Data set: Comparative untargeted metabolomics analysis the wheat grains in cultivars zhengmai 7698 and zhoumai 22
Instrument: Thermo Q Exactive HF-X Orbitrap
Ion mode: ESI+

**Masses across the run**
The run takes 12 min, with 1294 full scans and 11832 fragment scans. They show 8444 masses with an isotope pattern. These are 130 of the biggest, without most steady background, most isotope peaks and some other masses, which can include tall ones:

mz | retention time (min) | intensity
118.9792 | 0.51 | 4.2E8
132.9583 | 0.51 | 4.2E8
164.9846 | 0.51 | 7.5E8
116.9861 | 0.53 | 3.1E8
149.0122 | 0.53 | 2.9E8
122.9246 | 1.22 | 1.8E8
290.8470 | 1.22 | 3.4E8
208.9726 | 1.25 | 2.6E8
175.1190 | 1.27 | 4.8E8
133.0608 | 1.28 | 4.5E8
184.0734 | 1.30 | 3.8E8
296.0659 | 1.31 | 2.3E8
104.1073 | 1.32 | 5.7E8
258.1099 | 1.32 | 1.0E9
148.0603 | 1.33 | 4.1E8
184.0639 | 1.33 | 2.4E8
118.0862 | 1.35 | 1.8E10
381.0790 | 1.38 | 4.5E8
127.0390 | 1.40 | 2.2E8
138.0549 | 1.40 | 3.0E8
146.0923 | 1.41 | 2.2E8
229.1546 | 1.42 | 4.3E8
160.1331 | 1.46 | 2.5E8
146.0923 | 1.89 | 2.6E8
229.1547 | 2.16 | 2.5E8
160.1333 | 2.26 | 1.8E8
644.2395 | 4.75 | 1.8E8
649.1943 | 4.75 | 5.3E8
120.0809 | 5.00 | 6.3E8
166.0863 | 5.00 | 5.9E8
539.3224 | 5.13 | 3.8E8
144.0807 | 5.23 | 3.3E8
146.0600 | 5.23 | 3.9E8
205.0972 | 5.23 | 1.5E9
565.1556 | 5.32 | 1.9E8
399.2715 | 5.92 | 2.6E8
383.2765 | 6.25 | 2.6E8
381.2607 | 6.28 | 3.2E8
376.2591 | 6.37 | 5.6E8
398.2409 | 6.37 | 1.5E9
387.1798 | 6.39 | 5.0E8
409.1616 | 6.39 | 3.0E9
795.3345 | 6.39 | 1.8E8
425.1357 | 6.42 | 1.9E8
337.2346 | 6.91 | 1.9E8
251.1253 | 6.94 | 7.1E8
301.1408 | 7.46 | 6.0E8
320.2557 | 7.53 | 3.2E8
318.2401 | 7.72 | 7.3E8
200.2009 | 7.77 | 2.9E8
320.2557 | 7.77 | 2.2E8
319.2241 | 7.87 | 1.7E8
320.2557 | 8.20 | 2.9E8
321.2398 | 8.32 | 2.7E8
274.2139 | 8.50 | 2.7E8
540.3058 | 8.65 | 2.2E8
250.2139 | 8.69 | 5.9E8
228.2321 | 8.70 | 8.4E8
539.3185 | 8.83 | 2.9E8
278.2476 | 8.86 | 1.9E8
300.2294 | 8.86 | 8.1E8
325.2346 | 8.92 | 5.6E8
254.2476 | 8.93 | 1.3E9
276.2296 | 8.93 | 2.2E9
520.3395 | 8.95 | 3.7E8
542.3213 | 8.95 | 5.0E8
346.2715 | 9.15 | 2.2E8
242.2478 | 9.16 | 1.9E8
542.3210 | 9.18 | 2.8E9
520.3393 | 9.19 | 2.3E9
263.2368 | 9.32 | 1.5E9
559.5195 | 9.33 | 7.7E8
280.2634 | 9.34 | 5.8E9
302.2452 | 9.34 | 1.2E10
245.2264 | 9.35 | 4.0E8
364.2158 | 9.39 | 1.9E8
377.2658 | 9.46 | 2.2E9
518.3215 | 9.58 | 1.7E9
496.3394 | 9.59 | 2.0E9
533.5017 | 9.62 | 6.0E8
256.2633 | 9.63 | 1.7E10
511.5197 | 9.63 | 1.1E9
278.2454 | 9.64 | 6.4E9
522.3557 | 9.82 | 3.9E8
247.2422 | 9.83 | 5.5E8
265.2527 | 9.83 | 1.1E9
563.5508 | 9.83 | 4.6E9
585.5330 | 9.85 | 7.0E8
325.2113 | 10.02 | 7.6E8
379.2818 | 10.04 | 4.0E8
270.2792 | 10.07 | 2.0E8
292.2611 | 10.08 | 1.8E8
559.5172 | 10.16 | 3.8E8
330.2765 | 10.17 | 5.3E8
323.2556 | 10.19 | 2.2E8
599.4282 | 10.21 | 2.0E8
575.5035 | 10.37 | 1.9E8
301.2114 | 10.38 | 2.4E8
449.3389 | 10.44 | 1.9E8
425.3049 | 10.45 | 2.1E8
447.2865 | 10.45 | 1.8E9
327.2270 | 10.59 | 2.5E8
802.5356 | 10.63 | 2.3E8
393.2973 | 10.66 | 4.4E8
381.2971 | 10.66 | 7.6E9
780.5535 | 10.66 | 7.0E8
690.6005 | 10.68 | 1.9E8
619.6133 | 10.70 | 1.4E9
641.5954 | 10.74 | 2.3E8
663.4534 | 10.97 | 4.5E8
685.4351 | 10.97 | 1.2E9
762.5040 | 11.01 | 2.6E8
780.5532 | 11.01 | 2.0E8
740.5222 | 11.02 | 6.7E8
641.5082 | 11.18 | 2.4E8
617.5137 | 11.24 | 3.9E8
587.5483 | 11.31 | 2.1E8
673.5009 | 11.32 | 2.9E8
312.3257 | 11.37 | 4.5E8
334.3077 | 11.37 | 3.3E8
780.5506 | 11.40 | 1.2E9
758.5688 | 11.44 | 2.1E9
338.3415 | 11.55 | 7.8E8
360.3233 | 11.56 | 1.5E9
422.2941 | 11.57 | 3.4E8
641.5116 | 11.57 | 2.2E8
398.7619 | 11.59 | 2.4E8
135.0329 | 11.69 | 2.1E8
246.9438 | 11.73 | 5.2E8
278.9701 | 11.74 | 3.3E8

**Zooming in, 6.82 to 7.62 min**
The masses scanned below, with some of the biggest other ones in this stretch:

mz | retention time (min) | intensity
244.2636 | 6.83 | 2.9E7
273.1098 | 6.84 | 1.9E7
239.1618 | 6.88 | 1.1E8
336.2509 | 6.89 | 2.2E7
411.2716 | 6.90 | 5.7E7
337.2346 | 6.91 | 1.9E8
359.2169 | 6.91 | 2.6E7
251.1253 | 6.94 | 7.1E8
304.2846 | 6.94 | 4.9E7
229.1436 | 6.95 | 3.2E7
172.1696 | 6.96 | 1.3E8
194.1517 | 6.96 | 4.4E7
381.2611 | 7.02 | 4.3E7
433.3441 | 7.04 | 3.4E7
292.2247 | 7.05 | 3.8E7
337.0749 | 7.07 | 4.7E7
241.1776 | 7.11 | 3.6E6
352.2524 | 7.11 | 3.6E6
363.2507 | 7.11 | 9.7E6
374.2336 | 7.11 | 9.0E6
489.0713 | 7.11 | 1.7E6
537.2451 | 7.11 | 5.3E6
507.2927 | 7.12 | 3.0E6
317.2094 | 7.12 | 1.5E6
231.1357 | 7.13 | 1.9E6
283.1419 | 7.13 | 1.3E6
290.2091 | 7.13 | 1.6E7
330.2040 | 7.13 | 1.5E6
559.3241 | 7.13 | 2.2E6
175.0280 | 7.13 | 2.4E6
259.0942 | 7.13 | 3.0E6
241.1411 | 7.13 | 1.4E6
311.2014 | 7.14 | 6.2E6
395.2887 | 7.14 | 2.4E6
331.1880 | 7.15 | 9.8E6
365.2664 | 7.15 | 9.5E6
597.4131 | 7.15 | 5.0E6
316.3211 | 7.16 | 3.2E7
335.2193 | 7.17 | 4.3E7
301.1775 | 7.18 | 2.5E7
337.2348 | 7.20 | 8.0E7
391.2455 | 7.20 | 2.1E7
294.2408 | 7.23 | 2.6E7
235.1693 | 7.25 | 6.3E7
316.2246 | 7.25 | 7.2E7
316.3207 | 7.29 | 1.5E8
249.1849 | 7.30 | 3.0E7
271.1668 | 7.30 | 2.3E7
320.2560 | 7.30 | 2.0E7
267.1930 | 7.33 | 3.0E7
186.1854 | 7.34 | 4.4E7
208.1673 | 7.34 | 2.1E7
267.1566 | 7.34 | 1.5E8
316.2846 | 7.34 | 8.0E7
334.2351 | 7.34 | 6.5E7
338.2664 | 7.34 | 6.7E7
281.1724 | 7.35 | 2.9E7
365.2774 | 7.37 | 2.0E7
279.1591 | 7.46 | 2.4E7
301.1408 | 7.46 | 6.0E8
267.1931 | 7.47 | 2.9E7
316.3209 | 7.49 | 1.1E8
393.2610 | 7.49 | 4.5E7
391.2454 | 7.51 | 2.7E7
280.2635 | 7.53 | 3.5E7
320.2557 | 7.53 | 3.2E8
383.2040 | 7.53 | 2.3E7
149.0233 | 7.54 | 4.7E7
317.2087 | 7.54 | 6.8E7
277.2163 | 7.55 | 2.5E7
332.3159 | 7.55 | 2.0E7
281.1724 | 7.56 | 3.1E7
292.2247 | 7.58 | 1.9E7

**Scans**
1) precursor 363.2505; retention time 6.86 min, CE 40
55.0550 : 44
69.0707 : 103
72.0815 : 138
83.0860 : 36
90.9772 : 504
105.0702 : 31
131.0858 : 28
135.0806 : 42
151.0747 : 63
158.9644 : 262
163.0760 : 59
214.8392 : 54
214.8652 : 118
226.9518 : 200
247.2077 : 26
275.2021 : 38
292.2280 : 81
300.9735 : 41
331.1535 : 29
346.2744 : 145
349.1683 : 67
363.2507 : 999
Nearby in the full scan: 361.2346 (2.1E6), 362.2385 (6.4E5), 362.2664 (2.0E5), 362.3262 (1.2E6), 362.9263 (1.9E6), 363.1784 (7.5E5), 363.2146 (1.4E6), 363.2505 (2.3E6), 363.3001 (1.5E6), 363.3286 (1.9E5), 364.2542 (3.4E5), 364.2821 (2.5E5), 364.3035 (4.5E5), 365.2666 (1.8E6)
The ion is C20H36NaO4+. This ion alone may not settle the call. The spectrum may be mixed.

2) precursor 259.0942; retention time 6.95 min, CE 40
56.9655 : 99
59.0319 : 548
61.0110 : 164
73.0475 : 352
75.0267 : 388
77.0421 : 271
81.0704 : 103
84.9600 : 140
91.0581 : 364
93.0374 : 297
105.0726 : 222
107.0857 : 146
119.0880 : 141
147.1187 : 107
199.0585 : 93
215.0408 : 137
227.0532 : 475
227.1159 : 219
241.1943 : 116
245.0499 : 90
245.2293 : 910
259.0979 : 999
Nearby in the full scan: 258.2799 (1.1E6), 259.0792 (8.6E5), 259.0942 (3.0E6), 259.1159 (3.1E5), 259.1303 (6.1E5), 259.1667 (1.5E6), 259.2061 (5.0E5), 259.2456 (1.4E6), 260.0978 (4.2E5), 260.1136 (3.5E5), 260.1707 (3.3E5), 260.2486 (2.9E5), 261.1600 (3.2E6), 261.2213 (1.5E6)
Low-mass fragments fit 107.0857 C8H11+, 81.0704 C6H9+. No confident formula. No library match. The spectrum may be mixed.

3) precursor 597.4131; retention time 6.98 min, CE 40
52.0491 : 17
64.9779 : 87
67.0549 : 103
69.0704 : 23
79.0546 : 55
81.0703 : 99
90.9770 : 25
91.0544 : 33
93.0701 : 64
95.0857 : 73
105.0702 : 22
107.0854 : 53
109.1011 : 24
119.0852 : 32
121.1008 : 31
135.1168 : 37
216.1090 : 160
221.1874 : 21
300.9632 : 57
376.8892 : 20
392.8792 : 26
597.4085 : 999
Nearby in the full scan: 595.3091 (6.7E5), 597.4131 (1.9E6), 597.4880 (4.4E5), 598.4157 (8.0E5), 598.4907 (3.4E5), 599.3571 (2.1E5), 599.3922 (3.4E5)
Low-mass fragments fit 135.1168 C10H15+, 121.1008 C9H13+, 119.0852 C9H11+, 109.1011 C8H13+, 107.0854 C8H11+, 105.0702 C8H9+, 95.0857 C7H11+, 93.0701 C7H9+, 91.0544 C7H7+, 81.0703 C6H9+, 79.0546 C6H7+, 69.0704 C5H9+, 67.0549 C5H7+. Commonly read as 91.0544 (benzyl or tropylium), though other structures fit. No confident formula. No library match.

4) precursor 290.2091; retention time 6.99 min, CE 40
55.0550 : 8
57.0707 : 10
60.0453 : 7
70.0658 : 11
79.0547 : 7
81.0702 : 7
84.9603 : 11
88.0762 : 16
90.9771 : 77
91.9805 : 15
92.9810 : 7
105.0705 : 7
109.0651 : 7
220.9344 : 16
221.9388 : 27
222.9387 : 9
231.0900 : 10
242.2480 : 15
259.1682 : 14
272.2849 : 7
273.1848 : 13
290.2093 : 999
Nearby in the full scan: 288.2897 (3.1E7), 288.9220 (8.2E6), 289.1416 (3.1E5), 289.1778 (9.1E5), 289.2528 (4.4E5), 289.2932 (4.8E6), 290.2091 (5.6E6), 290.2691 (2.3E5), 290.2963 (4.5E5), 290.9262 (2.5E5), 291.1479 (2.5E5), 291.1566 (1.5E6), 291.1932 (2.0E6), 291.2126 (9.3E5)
Neutral losses: CH5N to 259.1682. Low-mass fragments fit 109.0651 C7H9O+, 88.0762 C4H10NO+, 81.0702 C6H9+, 79.0547 C6H7+, 70.0658 C4H8N+, 57.0707 C4H9+, 55.0550 C4H7+. No confident formula. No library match.

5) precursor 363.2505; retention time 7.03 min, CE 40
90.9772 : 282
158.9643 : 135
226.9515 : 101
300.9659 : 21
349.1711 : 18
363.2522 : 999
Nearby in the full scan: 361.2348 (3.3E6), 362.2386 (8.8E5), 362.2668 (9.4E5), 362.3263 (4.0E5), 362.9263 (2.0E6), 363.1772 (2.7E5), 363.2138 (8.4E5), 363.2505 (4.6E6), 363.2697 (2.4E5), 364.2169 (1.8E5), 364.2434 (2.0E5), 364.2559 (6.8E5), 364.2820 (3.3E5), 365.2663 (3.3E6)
The ion is C20H36NaO4+. This ion alone may not settle the call.

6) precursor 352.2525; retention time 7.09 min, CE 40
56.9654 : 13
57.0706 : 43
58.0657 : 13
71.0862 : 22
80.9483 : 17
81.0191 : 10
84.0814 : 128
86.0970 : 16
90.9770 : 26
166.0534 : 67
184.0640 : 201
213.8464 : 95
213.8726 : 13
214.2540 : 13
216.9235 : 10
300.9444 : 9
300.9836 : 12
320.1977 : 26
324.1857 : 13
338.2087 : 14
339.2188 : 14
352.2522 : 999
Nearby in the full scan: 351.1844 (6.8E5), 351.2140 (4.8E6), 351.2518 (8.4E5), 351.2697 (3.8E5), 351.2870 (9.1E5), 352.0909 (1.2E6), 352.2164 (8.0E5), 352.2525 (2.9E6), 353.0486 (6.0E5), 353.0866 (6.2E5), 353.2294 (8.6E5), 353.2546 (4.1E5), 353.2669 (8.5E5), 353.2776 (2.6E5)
Likely dodecyl-(2-hydroxy-3-sulfopropyl)-dimethylazanium, CCCCCCCCCCCC[N+](C)(C)CC(O)CS(=O)(=O)[O-] or a close isomer (C17H37NO4S, [M+H]+). This ion alone may not settle the call. Confidence 0.70.
Peak formulas, by exact mass:
  m/z 57.0706 C4H9+
  m/z 58.0657 C3H8N+
  m/z 71.0862 C5H11+
  m/z 84.0814 C5H10N+
  m/z 86.0970 C5H12N+
  m/z 166.0534 C5H12NO3S+
  m/z 184.0640 C5H14NO4S+
  m/z 214.2540 C14H32N+
  m/z 352.2522 C17H38NO4S+ precursor

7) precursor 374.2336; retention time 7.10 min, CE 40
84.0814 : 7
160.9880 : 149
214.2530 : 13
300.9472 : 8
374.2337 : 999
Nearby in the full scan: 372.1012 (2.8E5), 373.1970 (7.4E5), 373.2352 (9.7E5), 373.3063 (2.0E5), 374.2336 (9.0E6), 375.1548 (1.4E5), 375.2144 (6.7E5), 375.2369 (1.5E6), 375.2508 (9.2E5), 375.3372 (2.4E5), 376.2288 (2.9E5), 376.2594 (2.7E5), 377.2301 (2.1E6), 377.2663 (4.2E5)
Comes out with scan 6, and together they fit one molecule, C17H37NO4S, as [M+H]+ there and [M+Na]+ here. Likely dodecyl-(2-hydroxy-3-sulfopropyl)-dimethylazanium, CCCCCCCCCCCC[N+](C)(C)CC(O)CS(=O)(=O)[O-] or a close isomer (C17H37NO4S, [M+Na]+). Confidence 0.75.
Peak formulas, by exact mass:
  m/z 84.0814 C5H10N+
  m/z 160.9880 C3H6NaO4S+
  m/z 214.2530 C14H32N+
  m/z 374.2337 C17H37NNaO4S+ precursor

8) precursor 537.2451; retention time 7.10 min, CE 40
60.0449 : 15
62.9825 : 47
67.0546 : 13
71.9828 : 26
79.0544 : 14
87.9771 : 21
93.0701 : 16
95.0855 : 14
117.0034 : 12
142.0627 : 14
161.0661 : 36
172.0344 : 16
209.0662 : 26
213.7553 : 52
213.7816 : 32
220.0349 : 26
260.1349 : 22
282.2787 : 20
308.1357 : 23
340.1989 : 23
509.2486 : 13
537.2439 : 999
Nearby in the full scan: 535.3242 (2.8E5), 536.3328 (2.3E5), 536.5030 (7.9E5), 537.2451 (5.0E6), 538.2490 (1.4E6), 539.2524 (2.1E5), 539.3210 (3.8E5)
Low-mass fragments fit 95.0855 C7H11+, 93.0701 C7H9+, 79.0544 C6H7+, 67.0546 C5H7+, 60.0449 C2H6NO+. No confident formula. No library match.

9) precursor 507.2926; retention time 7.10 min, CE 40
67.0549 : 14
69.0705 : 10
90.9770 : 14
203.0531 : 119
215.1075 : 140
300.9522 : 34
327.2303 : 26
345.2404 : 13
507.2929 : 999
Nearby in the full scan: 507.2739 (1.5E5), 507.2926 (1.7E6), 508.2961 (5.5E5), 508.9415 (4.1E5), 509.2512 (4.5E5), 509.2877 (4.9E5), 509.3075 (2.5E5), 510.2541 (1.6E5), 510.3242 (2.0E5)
Tentative composition C26H44NaO8+. Confidence 0.51.
Peak formulas, by exact mass:
  m/z 67.0549 C5H7+
  m/z 69.0705 C5H9+
  m/z 203.0531 C6H12NaO6+
  m/z 215.1075 C14H15O2+
  m/z 327.2303 C20H32NaO2+
  m/z 345.2404 C20H34NaO3+
  m/z 507.2929 C26H44NaO8+ precursor
Ranked candidates for C26H44O8 [M+Na]+:
  0.15 C=C1C(OC2OC(CO)C(O)C(O)C2O)CC2C(C)(C)C(O)CCC2(C)C1CCC(C)=CCO
  0.85 other

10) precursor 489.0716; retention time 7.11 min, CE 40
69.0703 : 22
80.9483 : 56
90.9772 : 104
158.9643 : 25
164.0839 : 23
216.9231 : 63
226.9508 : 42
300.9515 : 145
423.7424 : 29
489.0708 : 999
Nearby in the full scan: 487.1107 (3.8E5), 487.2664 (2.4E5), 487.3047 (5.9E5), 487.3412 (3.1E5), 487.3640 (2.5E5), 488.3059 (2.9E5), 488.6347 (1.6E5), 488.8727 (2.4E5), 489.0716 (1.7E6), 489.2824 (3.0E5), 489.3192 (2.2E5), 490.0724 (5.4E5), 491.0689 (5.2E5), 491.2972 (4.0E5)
Reads as inorganic or metal-containing ion. Confidence 0.80.

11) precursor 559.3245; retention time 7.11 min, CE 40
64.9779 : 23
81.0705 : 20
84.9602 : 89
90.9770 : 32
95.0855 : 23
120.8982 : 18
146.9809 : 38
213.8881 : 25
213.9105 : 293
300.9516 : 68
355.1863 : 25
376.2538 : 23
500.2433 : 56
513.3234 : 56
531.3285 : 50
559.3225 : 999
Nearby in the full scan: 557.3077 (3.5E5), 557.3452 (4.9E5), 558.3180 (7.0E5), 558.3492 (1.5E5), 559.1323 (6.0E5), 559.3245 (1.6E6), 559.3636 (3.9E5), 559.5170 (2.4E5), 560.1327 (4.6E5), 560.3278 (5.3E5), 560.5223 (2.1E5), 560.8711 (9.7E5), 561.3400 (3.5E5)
Tentative composition C30H48NaO8+.

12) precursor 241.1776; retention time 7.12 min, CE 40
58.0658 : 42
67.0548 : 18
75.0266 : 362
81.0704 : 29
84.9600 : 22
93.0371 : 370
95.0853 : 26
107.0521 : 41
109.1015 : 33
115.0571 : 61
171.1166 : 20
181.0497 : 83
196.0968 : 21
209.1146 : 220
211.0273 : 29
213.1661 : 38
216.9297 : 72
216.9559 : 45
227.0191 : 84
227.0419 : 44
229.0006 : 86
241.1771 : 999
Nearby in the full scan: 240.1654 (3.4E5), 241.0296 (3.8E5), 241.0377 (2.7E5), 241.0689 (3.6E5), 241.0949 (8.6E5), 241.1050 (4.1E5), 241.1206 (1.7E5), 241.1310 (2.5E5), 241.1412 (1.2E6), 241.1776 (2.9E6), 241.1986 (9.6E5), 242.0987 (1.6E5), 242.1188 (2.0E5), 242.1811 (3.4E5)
Low-mass fragments fit 95.0853 C7H11+. No confident formula. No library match. The spectrum may be mixed.

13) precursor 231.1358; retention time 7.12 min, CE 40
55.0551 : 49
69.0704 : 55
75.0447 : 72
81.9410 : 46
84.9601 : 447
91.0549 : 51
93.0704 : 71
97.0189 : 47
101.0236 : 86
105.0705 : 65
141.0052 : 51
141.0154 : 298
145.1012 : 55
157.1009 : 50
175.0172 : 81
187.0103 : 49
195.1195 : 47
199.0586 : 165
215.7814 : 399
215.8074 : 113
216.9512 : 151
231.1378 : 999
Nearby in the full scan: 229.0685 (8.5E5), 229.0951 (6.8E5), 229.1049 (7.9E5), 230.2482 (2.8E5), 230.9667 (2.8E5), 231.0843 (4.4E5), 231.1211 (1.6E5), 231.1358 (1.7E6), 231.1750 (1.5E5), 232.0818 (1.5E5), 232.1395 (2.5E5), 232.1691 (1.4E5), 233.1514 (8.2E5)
Low-mass fragments fit 105.0705 C8H9+, 101.0236 C4H5O3+, 93.0704 C7H9+, 91.0549 C7H7+, 75.0447 C3H7O2+, 69.0704 C5H9+, 55.0551 C4H7+. No confident formula. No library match.

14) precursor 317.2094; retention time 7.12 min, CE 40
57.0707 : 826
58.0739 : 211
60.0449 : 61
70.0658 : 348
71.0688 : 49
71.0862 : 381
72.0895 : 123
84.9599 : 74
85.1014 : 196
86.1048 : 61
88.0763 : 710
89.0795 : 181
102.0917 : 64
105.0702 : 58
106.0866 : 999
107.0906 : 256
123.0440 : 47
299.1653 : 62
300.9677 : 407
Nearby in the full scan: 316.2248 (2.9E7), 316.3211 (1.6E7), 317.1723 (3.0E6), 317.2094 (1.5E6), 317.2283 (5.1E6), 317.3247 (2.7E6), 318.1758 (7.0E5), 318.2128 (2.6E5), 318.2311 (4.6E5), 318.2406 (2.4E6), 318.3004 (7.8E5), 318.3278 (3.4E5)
Low-mass fragments fit 106.0866 C4H12NO2+, 105.0702 C8H9+, 102.0917 C5H12NO+, 88.0763 C4H10NO+, 85.1014 C6H13+, 71.0862 C5H11+, 70.0658 C4H8N+, 60.0449 C2H6NO+, 57.0707 C4H9+. Commonly read as 70.0658 (proline immonium), though other structures fit. No confident formula. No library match. The spectrum may be mixed.

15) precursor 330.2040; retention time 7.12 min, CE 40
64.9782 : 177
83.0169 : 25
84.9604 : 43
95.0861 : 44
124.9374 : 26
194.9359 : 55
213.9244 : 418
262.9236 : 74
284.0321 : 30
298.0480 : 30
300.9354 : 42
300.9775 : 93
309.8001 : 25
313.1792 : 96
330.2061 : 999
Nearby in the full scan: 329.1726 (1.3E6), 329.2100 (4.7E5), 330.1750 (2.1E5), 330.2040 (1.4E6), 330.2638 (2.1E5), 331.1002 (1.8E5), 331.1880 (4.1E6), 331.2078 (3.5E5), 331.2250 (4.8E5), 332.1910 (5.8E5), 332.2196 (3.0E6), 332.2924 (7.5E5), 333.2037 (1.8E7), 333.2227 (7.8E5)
Tentative composition C18H29NNaO3+. This ion alone may not settle the call.

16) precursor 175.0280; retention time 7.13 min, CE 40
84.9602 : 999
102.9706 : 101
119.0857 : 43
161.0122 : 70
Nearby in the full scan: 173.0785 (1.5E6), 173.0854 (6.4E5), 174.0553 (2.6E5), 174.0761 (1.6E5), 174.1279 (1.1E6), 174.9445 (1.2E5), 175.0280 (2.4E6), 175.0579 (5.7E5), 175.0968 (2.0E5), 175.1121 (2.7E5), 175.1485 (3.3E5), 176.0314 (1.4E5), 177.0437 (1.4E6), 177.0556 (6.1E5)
Reads as inorganic or metal-containing ion. Confidence 0.80.

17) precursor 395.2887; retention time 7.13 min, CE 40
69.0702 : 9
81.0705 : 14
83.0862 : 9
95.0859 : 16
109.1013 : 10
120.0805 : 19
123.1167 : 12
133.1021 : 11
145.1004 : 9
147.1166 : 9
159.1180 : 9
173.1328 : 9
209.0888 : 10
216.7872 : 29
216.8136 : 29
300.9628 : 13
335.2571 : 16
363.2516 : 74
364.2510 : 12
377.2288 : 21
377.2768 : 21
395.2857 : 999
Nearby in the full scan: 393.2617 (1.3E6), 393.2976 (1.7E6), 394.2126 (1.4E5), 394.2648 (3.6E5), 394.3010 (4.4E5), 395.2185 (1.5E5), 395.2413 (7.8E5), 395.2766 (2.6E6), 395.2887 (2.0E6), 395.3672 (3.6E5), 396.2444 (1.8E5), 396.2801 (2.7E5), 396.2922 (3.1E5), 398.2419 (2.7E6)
Low-mass fragments fit 173.1328 C13H17+, 159.1180 C12H15+, 147.1166 C11H15+, 133.1021 C10H13+, 123.1167 C9H15+, 120.0805 C8H10N+, 109.1013 C8H13+, 95.0859 C7H11+, 83.0862 C6H11+, 81.0705 C6H9+, 69.0702 C5H9+. Commonly read as 120.0805 (phenylalanine immonium), though other structures fit. No confident formula. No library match. The spectrum may be mixed.

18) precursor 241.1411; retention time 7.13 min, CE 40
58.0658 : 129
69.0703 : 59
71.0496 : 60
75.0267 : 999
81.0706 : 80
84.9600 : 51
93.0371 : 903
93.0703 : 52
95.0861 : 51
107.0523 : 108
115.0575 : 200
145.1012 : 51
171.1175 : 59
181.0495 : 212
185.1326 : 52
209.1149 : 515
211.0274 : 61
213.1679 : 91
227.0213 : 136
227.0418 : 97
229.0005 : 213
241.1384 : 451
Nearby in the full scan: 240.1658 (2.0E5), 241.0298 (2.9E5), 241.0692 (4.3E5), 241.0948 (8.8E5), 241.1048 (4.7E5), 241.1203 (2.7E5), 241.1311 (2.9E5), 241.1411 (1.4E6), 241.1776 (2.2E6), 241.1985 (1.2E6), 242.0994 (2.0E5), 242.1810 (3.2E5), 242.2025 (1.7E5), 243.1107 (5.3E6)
Neutral losses: CH4O to 209.1149. Low-mass fragments fit 71.0496 C4H7O+, 69.0703 C5H9+, 58.0658 C3H8N+. No confident formula. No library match. The spectrum may be mixed.

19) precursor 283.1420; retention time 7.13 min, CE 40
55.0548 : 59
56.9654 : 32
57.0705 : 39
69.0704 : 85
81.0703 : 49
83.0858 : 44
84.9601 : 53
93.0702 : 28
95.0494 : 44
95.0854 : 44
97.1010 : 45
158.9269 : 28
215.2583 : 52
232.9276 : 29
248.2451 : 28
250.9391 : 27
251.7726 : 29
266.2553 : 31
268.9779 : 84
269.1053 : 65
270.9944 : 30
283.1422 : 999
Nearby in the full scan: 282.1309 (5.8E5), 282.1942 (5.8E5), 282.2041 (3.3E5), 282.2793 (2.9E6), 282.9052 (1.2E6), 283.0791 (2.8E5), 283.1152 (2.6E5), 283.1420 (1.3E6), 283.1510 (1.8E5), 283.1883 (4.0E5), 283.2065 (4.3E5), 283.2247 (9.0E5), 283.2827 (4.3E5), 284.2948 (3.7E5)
Tentative composition C15H20N2NaO2+. This ion alone may not settle the call. The spectrum may be mixed.

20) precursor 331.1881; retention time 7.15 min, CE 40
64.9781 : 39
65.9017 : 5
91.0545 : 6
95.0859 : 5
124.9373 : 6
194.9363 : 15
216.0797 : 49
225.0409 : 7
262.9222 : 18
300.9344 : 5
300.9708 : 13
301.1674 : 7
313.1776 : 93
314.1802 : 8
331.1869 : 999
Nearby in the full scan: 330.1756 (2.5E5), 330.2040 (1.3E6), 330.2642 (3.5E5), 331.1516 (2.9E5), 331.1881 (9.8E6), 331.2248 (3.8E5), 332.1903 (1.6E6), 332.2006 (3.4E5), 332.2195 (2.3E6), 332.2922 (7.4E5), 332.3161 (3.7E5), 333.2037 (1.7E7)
Neutral losses: H2O to 313.1776. Low-mass fragments fit 95.0859 C7H11+, 91.0545 C7H7+. No confident formula. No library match.

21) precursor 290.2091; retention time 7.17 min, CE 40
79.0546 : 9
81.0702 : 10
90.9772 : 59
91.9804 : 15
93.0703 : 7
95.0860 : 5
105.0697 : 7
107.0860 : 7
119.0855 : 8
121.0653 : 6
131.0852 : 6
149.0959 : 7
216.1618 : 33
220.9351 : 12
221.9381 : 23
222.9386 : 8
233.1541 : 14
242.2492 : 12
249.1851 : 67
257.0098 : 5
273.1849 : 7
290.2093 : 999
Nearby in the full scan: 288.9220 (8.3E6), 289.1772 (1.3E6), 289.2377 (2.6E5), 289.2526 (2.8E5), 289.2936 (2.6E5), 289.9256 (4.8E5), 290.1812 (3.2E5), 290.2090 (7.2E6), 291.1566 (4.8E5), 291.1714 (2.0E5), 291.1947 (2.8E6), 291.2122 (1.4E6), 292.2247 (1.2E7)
Low-mass fragments fit 107.0860 C8H11+, 95.0860 C7H11+, 93.0703 C7H9+, 81.0702 C6H9+, 79.0546 C6H7+. No confident formula. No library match.

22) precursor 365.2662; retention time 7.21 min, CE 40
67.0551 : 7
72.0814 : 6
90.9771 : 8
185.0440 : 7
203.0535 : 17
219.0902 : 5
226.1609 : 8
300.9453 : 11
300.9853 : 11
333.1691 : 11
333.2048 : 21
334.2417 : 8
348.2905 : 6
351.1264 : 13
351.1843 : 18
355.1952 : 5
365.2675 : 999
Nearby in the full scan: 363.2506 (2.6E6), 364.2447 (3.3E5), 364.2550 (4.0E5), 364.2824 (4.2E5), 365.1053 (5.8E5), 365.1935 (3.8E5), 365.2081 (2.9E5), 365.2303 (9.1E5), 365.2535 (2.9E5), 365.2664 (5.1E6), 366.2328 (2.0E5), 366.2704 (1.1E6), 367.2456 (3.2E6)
Low-mass fragments fit 72.0814 C4H10N+, 67.0551 C5H7+. No confident formula. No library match.

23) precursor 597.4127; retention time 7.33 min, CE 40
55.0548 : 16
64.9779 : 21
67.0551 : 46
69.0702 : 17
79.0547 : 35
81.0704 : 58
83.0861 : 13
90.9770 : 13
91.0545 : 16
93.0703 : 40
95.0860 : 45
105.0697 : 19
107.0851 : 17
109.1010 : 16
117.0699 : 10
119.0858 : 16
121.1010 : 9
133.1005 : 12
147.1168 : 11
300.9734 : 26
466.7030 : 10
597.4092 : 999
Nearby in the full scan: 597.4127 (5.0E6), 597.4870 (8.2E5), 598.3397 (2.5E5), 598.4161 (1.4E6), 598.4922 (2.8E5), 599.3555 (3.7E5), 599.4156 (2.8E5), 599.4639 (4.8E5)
Low-mass fragments fit 147.1168 C11H15+, 121.1010 C9H13+, 119.0858 C9H11+, 117.0699 C9H9+, 109.1010 C8H13+, 105.0697 C8H9+, 95.0860 C7H11+, 93.0703 C7H9+, 91.0545 C7H7+, 83.0861 C6H11+, 81.0704 C6H9+, 79.0547 C6H7+, 69.0702 C5H9+, 67.0551 C5H7+, 55.0548 C4H7+. Commonly read as 91.0545 (benzyl or tropylium), though other structures fit. Candidate ion formulas, none certain: C35H58NaO6+ 0.09; C37H57O6+ 0.09. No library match.

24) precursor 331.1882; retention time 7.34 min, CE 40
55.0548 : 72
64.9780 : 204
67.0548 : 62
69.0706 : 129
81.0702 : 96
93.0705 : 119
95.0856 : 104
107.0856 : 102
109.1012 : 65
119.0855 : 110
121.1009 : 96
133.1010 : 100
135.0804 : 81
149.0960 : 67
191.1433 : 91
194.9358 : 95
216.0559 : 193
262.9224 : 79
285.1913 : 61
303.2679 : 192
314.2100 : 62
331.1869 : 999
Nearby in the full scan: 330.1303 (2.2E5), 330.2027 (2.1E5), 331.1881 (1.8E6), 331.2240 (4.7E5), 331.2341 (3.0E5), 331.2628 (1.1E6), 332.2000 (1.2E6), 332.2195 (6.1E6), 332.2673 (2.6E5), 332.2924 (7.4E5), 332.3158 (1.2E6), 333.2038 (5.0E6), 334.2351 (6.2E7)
Low-mass fragments fit 133.1010 C10H13+, 121.1009 C9H13+, 119.0855 C9H11+, 109.1012 C8H13+, 107.0856 C8H11+, 95.0856 C7H11+, 93.0705 C7H9+, 81.0702 C6H9+, 69.0706 C5H9+, 67.0548 C5H7+, 55.0548 C4H7+. No confident formula. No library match. The spectrum may be mixed.

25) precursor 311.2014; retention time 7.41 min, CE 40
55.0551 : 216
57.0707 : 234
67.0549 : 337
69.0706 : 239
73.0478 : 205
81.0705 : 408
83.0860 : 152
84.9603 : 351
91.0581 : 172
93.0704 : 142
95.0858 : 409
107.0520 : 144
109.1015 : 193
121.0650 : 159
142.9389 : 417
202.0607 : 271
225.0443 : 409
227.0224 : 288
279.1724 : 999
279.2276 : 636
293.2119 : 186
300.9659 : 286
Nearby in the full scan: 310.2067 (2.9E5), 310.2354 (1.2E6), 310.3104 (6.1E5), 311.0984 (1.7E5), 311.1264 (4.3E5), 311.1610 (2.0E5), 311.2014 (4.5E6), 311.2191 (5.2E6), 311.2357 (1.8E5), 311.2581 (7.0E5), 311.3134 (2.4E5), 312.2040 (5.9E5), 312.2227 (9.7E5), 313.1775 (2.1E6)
Low-mass fragments fit 121.0650 C8H9O+, 109.1015 C8H13+, 95.0858 C7H11+, 93.0704 C7H9+, 83.0860 C6H11+, 81.0705 C6H9+, 69.0706 C5H9+, 67.0549 C5H7+, 57.0707 C4H9+, 55.0551 C4H7+. No confident formula. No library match. The spectrum may be mixed.

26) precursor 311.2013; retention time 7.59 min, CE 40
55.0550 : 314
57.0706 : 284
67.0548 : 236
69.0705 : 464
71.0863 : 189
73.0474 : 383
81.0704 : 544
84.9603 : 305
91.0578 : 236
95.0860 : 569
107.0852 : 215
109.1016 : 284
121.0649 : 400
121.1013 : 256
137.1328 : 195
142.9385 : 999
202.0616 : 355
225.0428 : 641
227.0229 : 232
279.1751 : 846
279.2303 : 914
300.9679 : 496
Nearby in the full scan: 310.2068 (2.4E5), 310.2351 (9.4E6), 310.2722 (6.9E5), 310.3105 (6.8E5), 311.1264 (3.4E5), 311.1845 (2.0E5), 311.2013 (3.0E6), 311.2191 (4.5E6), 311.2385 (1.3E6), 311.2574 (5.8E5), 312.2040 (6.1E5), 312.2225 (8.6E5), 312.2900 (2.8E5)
Neutral losses: CH4O to 279.1751. Low-mass fragments fit 137.1328 C10H17+, 121.1013 C9H13+, 109.1016 C8H13+, 107.0852 C8H11+, 95.0860 C7H11+, 81.0704 C6H9+, 71.0863 C5H11+, 69.0705 C5H9+, 67.0548 C5H7+, 57.0706 C4H9+, 55.0550 C4H7+. No confident formula. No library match. The spectrum may be mixed.

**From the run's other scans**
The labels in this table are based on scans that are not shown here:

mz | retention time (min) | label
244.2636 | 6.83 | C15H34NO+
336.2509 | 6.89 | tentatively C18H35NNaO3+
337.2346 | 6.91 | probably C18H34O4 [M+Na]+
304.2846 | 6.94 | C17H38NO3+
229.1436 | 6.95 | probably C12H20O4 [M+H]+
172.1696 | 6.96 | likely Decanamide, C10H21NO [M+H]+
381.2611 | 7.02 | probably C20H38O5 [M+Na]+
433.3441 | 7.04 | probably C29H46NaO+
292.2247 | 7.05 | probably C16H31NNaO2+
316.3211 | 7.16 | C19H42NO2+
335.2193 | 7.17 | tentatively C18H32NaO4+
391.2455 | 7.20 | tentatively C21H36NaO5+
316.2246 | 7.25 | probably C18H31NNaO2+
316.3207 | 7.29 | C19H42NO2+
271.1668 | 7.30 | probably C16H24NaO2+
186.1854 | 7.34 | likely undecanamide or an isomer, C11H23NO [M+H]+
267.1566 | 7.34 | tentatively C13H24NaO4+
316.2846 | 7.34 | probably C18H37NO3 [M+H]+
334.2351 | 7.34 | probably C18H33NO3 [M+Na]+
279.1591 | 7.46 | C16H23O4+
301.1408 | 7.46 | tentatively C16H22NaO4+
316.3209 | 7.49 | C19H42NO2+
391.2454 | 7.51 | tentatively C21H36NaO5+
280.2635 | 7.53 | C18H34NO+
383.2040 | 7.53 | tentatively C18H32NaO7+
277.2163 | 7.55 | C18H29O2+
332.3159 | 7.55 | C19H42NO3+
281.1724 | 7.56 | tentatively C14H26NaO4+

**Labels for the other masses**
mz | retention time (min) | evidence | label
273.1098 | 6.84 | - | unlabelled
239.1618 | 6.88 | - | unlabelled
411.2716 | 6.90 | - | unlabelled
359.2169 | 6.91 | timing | probably [M+2Na-H]+ of the molecule that gives 337.2346 (C18H34O4)
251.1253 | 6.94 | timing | probably [M+Na]+ of the molecule that gives 229.1436 (C12H20O4)
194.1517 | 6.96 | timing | probably [M+Na]+ of the molecule that gives 172.1696 (likely Decanamide)
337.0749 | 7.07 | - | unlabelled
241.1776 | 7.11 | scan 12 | unlabelled
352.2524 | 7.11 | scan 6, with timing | probably [M+H]+ of the molecule that gives 374.2336 (C17H37NO4S), usually a lab contaminant
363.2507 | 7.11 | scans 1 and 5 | probably C20H36NaO4+ (the spectrum may be mixed)
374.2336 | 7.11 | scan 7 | likely dodecyl-(2-hydroxy-3-sulfopropyl)-dimethylazanium or an isomer, C17H37NO4S [M+Na]+, usually a lab contaminant
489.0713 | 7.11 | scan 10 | probably an inorganic or metal-containing ion
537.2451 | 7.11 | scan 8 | unlabelled
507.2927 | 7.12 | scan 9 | tentatively C26H44NaO8+
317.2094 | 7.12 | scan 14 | unlabelled
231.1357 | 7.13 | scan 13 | unlabelled
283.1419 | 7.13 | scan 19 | tentatively C15H20N2NaO2+ (the spectrum may be mixed)
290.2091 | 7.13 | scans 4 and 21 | unlabelled
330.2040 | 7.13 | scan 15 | tentatively C18H29NNaO3+
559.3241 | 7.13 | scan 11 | tentatively C30H48NaO8+
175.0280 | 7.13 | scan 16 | probably an inorganic or metal-containing ion
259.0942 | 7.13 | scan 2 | unlabelled
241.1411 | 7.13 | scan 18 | unlabelled
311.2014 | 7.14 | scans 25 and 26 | unlabelled
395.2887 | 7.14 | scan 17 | unlabelled
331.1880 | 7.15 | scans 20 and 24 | unlabelled
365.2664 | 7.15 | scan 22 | unlabelled
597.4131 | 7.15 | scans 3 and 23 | unlabelled
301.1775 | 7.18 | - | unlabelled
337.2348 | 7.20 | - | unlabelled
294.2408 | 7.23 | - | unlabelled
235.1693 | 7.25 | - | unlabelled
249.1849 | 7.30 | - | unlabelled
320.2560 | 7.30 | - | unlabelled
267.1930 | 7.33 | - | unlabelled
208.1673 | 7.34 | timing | probably [M+Na]+ of the molecule that gives 186.1854 (likely undecanamide or an isomer)
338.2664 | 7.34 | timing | probably [M+Na]+ of the molecule that gives 316.2846 (C18H37NO3)
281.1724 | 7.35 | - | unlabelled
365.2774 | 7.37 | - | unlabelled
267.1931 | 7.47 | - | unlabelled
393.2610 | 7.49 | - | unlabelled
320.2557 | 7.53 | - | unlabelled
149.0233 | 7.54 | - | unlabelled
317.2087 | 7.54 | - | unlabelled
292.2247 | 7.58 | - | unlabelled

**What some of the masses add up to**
- At 6.91 min, 2 masses probably come from one molecule, C18H34O4: 337.2346 [M+Na]+ and 359.2169 [M+2Na-H]+.
- At 6.95 min, 2 masses probably come from one molecule, C12H20O4: 229.1436 [M+H]+ and 251.1253 [M+Na]+.
- At 6.96 min, 2 masses probably come from one molecule, likely Decanamide (C10H21NO): 172.1696 [M+H]+ and 194.1517 [M+Na]+.
- At 7.11 min, 2 masses probably come from one molecule, likely dodecyl-(2-hydroxy-3-sulfopropyl)-dimethylazanium or an isomer (C17H37NO4S), usually a lab contaminant: 374.2336 [M+Na]+ and 352.2524 [M+H]+.
- At 7.34 min, 2 masses probably come from one molecule, likely undecanamide or an isomer (C11H23NO): 186.1854 [M+H]+ and 208.1673 [M+Na]+.
- At 7.34 min, 2 masses probably come from one molecule, C18H37NO3: 316.2846 [M+H]+ and 338.2664 [M+Na]+.